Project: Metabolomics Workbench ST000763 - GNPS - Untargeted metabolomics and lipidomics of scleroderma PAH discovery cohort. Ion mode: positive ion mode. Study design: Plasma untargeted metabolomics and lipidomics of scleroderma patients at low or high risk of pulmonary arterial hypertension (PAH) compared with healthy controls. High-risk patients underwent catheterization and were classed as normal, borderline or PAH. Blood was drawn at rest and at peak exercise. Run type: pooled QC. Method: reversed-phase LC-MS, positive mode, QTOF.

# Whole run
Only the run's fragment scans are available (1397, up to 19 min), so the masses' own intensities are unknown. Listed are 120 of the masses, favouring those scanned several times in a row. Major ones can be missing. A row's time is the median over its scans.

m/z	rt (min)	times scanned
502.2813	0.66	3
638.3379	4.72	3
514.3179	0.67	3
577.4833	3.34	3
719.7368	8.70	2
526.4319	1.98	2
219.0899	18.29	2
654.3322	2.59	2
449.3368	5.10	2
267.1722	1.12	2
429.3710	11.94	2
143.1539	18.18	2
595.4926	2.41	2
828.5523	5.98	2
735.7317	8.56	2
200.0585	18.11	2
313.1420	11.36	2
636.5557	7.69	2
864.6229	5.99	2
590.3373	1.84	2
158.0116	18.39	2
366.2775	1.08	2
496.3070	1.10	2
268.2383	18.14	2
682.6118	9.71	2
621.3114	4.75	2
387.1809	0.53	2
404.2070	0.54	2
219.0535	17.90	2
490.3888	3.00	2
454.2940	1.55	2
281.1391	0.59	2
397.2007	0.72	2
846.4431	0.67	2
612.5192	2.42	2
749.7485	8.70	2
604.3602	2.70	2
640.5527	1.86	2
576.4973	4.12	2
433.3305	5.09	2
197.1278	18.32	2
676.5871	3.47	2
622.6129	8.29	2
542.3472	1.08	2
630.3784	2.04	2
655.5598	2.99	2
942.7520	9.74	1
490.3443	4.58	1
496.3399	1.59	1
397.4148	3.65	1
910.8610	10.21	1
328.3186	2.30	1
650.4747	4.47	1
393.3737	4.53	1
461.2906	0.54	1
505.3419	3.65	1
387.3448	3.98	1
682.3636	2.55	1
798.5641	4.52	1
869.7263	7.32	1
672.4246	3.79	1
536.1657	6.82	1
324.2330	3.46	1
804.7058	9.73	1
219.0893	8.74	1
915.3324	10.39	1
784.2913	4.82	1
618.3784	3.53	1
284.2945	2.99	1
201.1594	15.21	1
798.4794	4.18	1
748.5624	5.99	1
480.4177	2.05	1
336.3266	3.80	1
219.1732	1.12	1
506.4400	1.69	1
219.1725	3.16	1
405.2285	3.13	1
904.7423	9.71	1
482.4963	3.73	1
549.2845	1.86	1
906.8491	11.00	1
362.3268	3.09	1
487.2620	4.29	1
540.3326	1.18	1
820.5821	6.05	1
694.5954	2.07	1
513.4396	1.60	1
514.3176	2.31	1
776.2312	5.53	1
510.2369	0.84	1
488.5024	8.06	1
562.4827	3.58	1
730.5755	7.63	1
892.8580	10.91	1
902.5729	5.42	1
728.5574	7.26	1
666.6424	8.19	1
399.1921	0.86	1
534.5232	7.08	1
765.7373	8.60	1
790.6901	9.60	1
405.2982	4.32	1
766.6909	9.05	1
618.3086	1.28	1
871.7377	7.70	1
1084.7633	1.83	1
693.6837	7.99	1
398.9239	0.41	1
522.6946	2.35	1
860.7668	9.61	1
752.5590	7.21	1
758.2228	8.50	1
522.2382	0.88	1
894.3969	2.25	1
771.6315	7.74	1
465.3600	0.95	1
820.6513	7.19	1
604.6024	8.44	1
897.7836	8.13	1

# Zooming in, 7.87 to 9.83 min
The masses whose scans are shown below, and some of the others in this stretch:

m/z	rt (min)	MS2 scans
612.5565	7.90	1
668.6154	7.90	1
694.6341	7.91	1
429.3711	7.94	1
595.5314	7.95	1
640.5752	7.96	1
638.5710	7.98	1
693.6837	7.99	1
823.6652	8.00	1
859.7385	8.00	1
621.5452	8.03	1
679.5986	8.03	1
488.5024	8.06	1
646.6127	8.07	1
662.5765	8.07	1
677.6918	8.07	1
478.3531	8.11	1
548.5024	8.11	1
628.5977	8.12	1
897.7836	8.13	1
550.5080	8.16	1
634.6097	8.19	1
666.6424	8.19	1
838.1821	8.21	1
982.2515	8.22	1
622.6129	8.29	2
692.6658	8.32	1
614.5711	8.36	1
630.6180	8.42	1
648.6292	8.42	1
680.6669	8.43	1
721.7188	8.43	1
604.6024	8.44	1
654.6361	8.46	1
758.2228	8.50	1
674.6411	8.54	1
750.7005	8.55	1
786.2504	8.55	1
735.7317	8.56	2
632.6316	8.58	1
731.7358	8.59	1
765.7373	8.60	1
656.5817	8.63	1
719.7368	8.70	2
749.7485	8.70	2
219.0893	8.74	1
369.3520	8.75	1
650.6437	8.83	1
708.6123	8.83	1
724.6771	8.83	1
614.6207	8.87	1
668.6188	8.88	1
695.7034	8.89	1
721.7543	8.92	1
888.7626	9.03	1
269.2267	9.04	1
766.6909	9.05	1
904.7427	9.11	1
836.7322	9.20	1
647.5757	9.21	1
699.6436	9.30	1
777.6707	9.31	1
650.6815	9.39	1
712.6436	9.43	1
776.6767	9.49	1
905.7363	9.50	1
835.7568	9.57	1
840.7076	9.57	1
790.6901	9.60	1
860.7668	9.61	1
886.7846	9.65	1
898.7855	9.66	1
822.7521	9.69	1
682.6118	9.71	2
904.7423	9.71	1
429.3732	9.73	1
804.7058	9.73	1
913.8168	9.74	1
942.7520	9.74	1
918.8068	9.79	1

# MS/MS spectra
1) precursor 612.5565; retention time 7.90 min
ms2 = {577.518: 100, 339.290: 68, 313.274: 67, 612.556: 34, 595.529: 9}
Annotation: Assigned product ions: 577.518 C37H69O4+, 339.290 C21H39O3+, 313.274 C19H37O3+. Lipid: DG 16:0_18:1 (C37H70O5, [M+NH4]+). Chain lengths come from the fragments; sn-positions and double-bond positions are open.

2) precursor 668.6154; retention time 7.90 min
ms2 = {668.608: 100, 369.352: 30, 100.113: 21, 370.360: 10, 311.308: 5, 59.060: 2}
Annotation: Best ion formula, uncertain: C41H82NO5+. This scan alone may not settle the call.

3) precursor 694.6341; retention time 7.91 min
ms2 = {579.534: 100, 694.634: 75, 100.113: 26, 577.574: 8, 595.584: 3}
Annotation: Assigned ions: 579.534 C37H71O4+, 577.574 C42H73+. Best ion formula, uncertain: C43H84NO5+.

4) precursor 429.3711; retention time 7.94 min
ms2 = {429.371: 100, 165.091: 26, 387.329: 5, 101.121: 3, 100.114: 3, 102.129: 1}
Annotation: Ion formula C29H49O2+; adduct and structure open. This scan alone may not settle the call.

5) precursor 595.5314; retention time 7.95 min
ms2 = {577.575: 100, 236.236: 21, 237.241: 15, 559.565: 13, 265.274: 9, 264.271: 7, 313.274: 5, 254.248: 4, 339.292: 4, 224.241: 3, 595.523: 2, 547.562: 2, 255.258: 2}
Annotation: Comes out with scan 1, and together they fit one molecule, C37H70O5, as [M+NH4]+ there and [M+H]+ here. That would make the ion C37H71O5+.

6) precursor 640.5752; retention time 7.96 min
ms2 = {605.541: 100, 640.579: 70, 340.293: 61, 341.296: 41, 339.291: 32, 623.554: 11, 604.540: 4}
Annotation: Best ion formula, uncertain: C39H76NO5+. The selected precursor is its M+2 isotope peak.

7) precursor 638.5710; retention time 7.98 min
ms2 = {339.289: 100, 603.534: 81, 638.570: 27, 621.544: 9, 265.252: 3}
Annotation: Assigned ions: 621.544 C39H73O5+, 603.534 C39H71O4+, 339.289 C21H39O3+. Lipid: DG 18:1_18:1 (C39H72O5, [M+NH4]+).

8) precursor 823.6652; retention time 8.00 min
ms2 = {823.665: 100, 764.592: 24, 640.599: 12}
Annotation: [M+Na]+ of SM 41:1;O2, C46H93N2O6P.

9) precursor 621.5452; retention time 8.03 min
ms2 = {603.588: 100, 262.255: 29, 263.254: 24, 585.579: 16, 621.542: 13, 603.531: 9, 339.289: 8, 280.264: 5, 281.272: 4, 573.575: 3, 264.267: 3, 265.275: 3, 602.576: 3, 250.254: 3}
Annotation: Comes out with scan 7, and the two masses fit one molecule, C39H72O5, as [M+NH4]+ there and [M+H]+ here. That would make the ion C39H73O5+.

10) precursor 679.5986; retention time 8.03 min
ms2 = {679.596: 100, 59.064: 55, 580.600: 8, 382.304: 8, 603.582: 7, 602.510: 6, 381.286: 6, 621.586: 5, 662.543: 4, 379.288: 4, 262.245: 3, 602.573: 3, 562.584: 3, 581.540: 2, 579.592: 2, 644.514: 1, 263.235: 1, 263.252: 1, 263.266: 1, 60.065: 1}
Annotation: Best ion formula, uncertain: C41H79N2O5+. This ion alone may not settle the call.

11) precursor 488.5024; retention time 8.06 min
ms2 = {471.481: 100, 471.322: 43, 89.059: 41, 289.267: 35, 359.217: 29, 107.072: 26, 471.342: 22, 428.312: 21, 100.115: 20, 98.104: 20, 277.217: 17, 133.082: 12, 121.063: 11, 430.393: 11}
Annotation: Best ion formula, uncertain: C30H66NO3+. This scan alone may not settle the call.

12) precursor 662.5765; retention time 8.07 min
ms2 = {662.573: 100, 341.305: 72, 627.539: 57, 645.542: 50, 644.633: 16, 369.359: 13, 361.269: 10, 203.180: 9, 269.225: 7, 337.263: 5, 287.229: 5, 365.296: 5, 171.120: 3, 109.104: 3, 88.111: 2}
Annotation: Fragments: 645.542 C41H73O5+, 341.305 C21H41O3+. Best ion formula, uncertain: C41H76NO5+.

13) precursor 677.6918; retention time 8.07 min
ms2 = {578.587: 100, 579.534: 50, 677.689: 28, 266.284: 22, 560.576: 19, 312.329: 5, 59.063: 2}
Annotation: Likely inorganic or metal-containing ion.

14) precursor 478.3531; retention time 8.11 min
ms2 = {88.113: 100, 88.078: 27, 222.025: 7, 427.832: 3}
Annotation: Candidate ion formulas, none certain: C28H48NO5+, score 0.40. Low-mass fragments fit 88.113 C5H14N+.

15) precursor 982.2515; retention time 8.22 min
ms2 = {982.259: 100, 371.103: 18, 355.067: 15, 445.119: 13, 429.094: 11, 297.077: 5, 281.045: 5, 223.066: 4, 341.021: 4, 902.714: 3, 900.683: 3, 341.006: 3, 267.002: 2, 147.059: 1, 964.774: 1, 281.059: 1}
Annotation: Likely siloxane background ion.

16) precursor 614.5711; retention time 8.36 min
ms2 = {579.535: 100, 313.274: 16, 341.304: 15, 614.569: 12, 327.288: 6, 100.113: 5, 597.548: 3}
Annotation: Assigned product ions: 579.535 C37H71O4+, 341.304 C21H41O3+, 327.288 C20H39O3+, 313.274 C19H37O3+. Ion formula C37H76NO5+; adduct and structure open.

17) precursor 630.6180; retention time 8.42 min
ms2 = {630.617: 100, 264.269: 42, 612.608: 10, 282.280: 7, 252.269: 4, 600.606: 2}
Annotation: Peaks explained: 612.608 C42H78NO+, 264.269 C18H34N+. Ion formula C42H80NO2+; adduct and structure open.

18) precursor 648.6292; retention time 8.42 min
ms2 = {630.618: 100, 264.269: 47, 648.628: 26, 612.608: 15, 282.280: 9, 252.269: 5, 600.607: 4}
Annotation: Assigned ions: 630.618 C42H80NO2+, 264.269 C18H34N+. ceramide; Cer 18:1;O2/24:1; C42H81NO3; [M+H]+.

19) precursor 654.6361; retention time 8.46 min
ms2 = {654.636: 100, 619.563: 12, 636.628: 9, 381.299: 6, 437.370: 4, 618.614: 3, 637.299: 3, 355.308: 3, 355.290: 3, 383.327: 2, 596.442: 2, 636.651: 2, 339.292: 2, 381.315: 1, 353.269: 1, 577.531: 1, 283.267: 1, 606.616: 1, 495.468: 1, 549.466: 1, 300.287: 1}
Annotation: Best ion formula, uncertain: C41H84NO4+. This scan alone may not settle the call.

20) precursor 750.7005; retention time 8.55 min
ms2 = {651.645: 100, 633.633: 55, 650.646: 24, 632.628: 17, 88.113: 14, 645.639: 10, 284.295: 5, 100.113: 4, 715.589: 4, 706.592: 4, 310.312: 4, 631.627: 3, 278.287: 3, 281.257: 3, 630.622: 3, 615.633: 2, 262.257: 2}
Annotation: Candidate ion formulas, none certain: C47H92NO5+, score 0.24. Low-mass fragments fit 88.113 C5H14N+.

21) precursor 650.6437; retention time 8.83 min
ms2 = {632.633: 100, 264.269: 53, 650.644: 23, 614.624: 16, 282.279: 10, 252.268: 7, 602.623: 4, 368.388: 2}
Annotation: Fragments: 632.633 C42H82NO2+, 614.624 C42H80NO+, 282.279 C18H36NO+, 264.269 C18H34N+. Cer 18:1;O2/24:0, C42H83NO3, [M+H]+; ceramide by its class-specific fragments. Double-bond positions are not determined.

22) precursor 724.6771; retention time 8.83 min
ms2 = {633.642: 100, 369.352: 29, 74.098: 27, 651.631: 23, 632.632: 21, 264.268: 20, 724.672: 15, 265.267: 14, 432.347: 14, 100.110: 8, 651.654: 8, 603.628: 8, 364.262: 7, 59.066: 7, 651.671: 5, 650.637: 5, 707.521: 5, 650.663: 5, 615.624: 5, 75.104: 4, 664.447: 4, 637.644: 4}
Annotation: Candidate ion formulas, none certain: C45H90NO5+, score 0.17.

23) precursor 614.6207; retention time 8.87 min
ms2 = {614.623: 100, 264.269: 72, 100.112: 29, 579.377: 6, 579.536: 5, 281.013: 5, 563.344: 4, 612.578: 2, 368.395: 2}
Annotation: Appears at about the same time as scan 21, and the two masses fit one molecule, C42H83NO3, as [M+H]+ there and [M+H-2H2O]+ here. Without that clue: Candidate ion formulas, none certain: C42H80NO+, score 0.33. Low-mass fragments fit 100.112 C6H14N+.

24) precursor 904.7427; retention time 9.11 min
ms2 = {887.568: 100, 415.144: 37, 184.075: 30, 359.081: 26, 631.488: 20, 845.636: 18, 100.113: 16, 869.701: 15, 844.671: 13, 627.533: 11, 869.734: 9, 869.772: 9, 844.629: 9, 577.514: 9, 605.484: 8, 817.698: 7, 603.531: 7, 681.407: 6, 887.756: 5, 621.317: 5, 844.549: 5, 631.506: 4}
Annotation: Precursor loses H2O + NH3 to 869.701. Low-mass fragments fit 100.113 C6H14N+.

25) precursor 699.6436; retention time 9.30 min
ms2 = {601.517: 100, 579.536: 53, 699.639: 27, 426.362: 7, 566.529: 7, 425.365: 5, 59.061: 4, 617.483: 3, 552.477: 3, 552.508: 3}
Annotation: Likely inorganic or metal-containing ion.

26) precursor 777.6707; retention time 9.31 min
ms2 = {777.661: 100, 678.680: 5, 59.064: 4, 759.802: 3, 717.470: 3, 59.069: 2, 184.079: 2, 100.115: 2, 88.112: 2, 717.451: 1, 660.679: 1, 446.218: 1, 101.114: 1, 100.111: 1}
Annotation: Low-mass fragments fit 100.111 C6H14N+, 88.112 C5H14N+.

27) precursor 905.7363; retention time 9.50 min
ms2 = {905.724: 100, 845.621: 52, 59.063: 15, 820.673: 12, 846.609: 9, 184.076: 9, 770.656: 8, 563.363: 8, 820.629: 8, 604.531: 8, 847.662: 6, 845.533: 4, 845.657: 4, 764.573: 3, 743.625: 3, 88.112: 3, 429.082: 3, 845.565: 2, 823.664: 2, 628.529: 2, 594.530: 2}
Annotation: Best ion formula, uncertain: C57H97N2O6+. This ion alone may not settle the call.

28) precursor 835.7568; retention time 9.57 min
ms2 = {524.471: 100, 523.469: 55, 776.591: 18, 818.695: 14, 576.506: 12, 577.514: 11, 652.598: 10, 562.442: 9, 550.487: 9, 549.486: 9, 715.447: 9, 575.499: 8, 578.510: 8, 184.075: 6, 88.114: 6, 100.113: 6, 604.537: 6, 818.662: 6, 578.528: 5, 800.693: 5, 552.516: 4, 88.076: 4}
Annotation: Best ion formula, uncertain: C52H100NO6+. The selected precursor is its M+1 isotope peak.

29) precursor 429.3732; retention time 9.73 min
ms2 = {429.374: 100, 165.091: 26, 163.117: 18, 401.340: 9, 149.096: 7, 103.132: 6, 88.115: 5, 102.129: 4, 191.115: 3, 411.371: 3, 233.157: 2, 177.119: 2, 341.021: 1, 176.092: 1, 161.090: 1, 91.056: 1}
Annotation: Ion formula C29H49O2+; adduct and structure open. This scan alone may not settle the call.

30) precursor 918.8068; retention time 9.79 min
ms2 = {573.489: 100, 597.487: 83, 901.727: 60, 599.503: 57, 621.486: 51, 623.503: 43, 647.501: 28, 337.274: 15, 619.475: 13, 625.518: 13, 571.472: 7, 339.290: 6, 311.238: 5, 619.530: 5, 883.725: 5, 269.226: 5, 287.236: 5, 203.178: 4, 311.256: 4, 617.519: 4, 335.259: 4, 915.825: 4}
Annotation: Assigned product ions: 573.489 C37H65O4+, 339.290 C21H39O3+, 337.274 C21H37O3+. Best ion formula, uncertain: C57H108NO7+.

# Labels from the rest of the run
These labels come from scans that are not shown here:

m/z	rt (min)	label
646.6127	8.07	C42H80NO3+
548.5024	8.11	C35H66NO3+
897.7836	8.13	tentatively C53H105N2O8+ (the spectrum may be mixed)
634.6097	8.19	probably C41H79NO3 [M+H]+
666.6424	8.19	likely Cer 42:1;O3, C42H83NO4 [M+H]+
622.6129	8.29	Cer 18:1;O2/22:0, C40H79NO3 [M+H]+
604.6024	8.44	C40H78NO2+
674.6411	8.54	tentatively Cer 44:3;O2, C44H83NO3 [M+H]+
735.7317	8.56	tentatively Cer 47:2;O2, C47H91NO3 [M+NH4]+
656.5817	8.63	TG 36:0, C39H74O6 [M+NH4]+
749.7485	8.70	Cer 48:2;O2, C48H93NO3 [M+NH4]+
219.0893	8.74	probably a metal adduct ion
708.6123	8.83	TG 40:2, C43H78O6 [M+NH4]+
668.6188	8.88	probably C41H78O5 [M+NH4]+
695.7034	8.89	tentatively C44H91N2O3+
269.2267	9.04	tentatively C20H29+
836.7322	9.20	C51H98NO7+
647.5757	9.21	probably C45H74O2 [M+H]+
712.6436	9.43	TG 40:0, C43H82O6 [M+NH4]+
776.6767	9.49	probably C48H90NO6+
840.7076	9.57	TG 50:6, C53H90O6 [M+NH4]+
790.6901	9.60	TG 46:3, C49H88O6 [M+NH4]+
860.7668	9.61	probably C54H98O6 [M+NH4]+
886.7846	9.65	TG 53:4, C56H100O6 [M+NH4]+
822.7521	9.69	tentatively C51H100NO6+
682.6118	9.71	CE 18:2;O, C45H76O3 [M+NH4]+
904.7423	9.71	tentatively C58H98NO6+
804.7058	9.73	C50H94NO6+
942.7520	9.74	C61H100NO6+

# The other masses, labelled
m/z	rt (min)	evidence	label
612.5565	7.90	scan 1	DG 16:0_18:1, C37H70O5 [M+NH4]+
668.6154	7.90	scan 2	tentatively C41H82NO5+
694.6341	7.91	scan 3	tentatively C43H84NO5+
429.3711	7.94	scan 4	probably C29H49O2+
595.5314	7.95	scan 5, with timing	probably [M+H]+ of the molecule that gives 612.5565 (DG 16:0_18:1)
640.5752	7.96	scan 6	perhaps an isotope peak of C39H76NO5+
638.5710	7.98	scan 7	DG 18:1_18:1, C39H72O5 [M+NH4]+
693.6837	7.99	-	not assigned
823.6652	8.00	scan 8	SM 41:1;O2, C46H93N2O6P [M+Na]+
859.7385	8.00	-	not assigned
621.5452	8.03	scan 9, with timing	probably [M+H]+ of the molecule that gives 638.5710 (DG 18:1_18:1)
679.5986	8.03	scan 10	tentatively C41H79N2O5+
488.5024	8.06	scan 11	tentatively C30H66NO3+
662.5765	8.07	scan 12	tentatively C41H76NO5+
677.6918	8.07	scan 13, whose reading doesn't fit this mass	not assigned
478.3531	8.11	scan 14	not assigned
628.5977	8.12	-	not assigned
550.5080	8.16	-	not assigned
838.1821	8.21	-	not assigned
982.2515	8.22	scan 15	probably a siloxane background ion
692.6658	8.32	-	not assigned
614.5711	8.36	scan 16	C37H76NO5+
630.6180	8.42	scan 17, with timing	probably [M+H-H2O]+ of the molecule that gives 648.6292 (Cer 18:1;O2/24:1)
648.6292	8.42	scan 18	Cer 18:1;O2/24:1, C42H81NO3 [M+H]+
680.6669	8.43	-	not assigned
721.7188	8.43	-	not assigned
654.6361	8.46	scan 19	tentatively C41H84NO4+
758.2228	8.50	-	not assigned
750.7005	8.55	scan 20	not assigned
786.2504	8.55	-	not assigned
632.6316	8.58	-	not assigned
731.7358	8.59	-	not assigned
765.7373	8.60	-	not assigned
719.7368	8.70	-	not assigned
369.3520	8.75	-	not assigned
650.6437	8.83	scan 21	Cer 18:1;O2/24:0, C42H83NO3 [M+H]+
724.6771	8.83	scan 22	not assigned
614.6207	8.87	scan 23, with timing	probably [M+H-2H2O]+ of the molecule that gives 650.6437 (Cer 18:1;O2/24:0)
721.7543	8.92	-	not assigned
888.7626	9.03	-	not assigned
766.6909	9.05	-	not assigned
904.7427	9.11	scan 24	not assigned
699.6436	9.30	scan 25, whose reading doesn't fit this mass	not assigned
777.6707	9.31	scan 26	not assigned
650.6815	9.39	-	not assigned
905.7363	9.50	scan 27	tentatively C57H97N2O6+
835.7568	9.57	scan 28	perhaps an isotope peak of C52H100NO6+
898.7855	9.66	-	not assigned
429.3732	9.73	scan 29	probably C29H49O2+
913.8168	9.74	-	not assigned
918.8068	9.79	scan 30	tentatively C57H108NO7+

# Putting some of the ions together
- At 7.90 min, 2 masses probably come from one molecule, DG 16:0_18:1 (C37H70O5): 612.5565 [M+NH4]+ and 595.5314 [M+H]+.
- At 7.98 min, 2 masses probably come from one molecule, DG 18:1_18:1 (C39H72O5): 638.5710 [M+NH4]+ and 621.5452 [M+H]+.
- At 8.42 min, 2 masses probably come from one molecule, Cer 18:1;O2/24:1 (C42H81NO3): 648.6292 [M+H]+ and 630.6180 [M+H-H2O]+.
- At 8.83 min, 2 masses probably come from one molecule, Cer 18:1;O2/24:0 (C42H83NO3): 650.6437 [M+H]+ and 614.6207 [M+H-2H2O]+.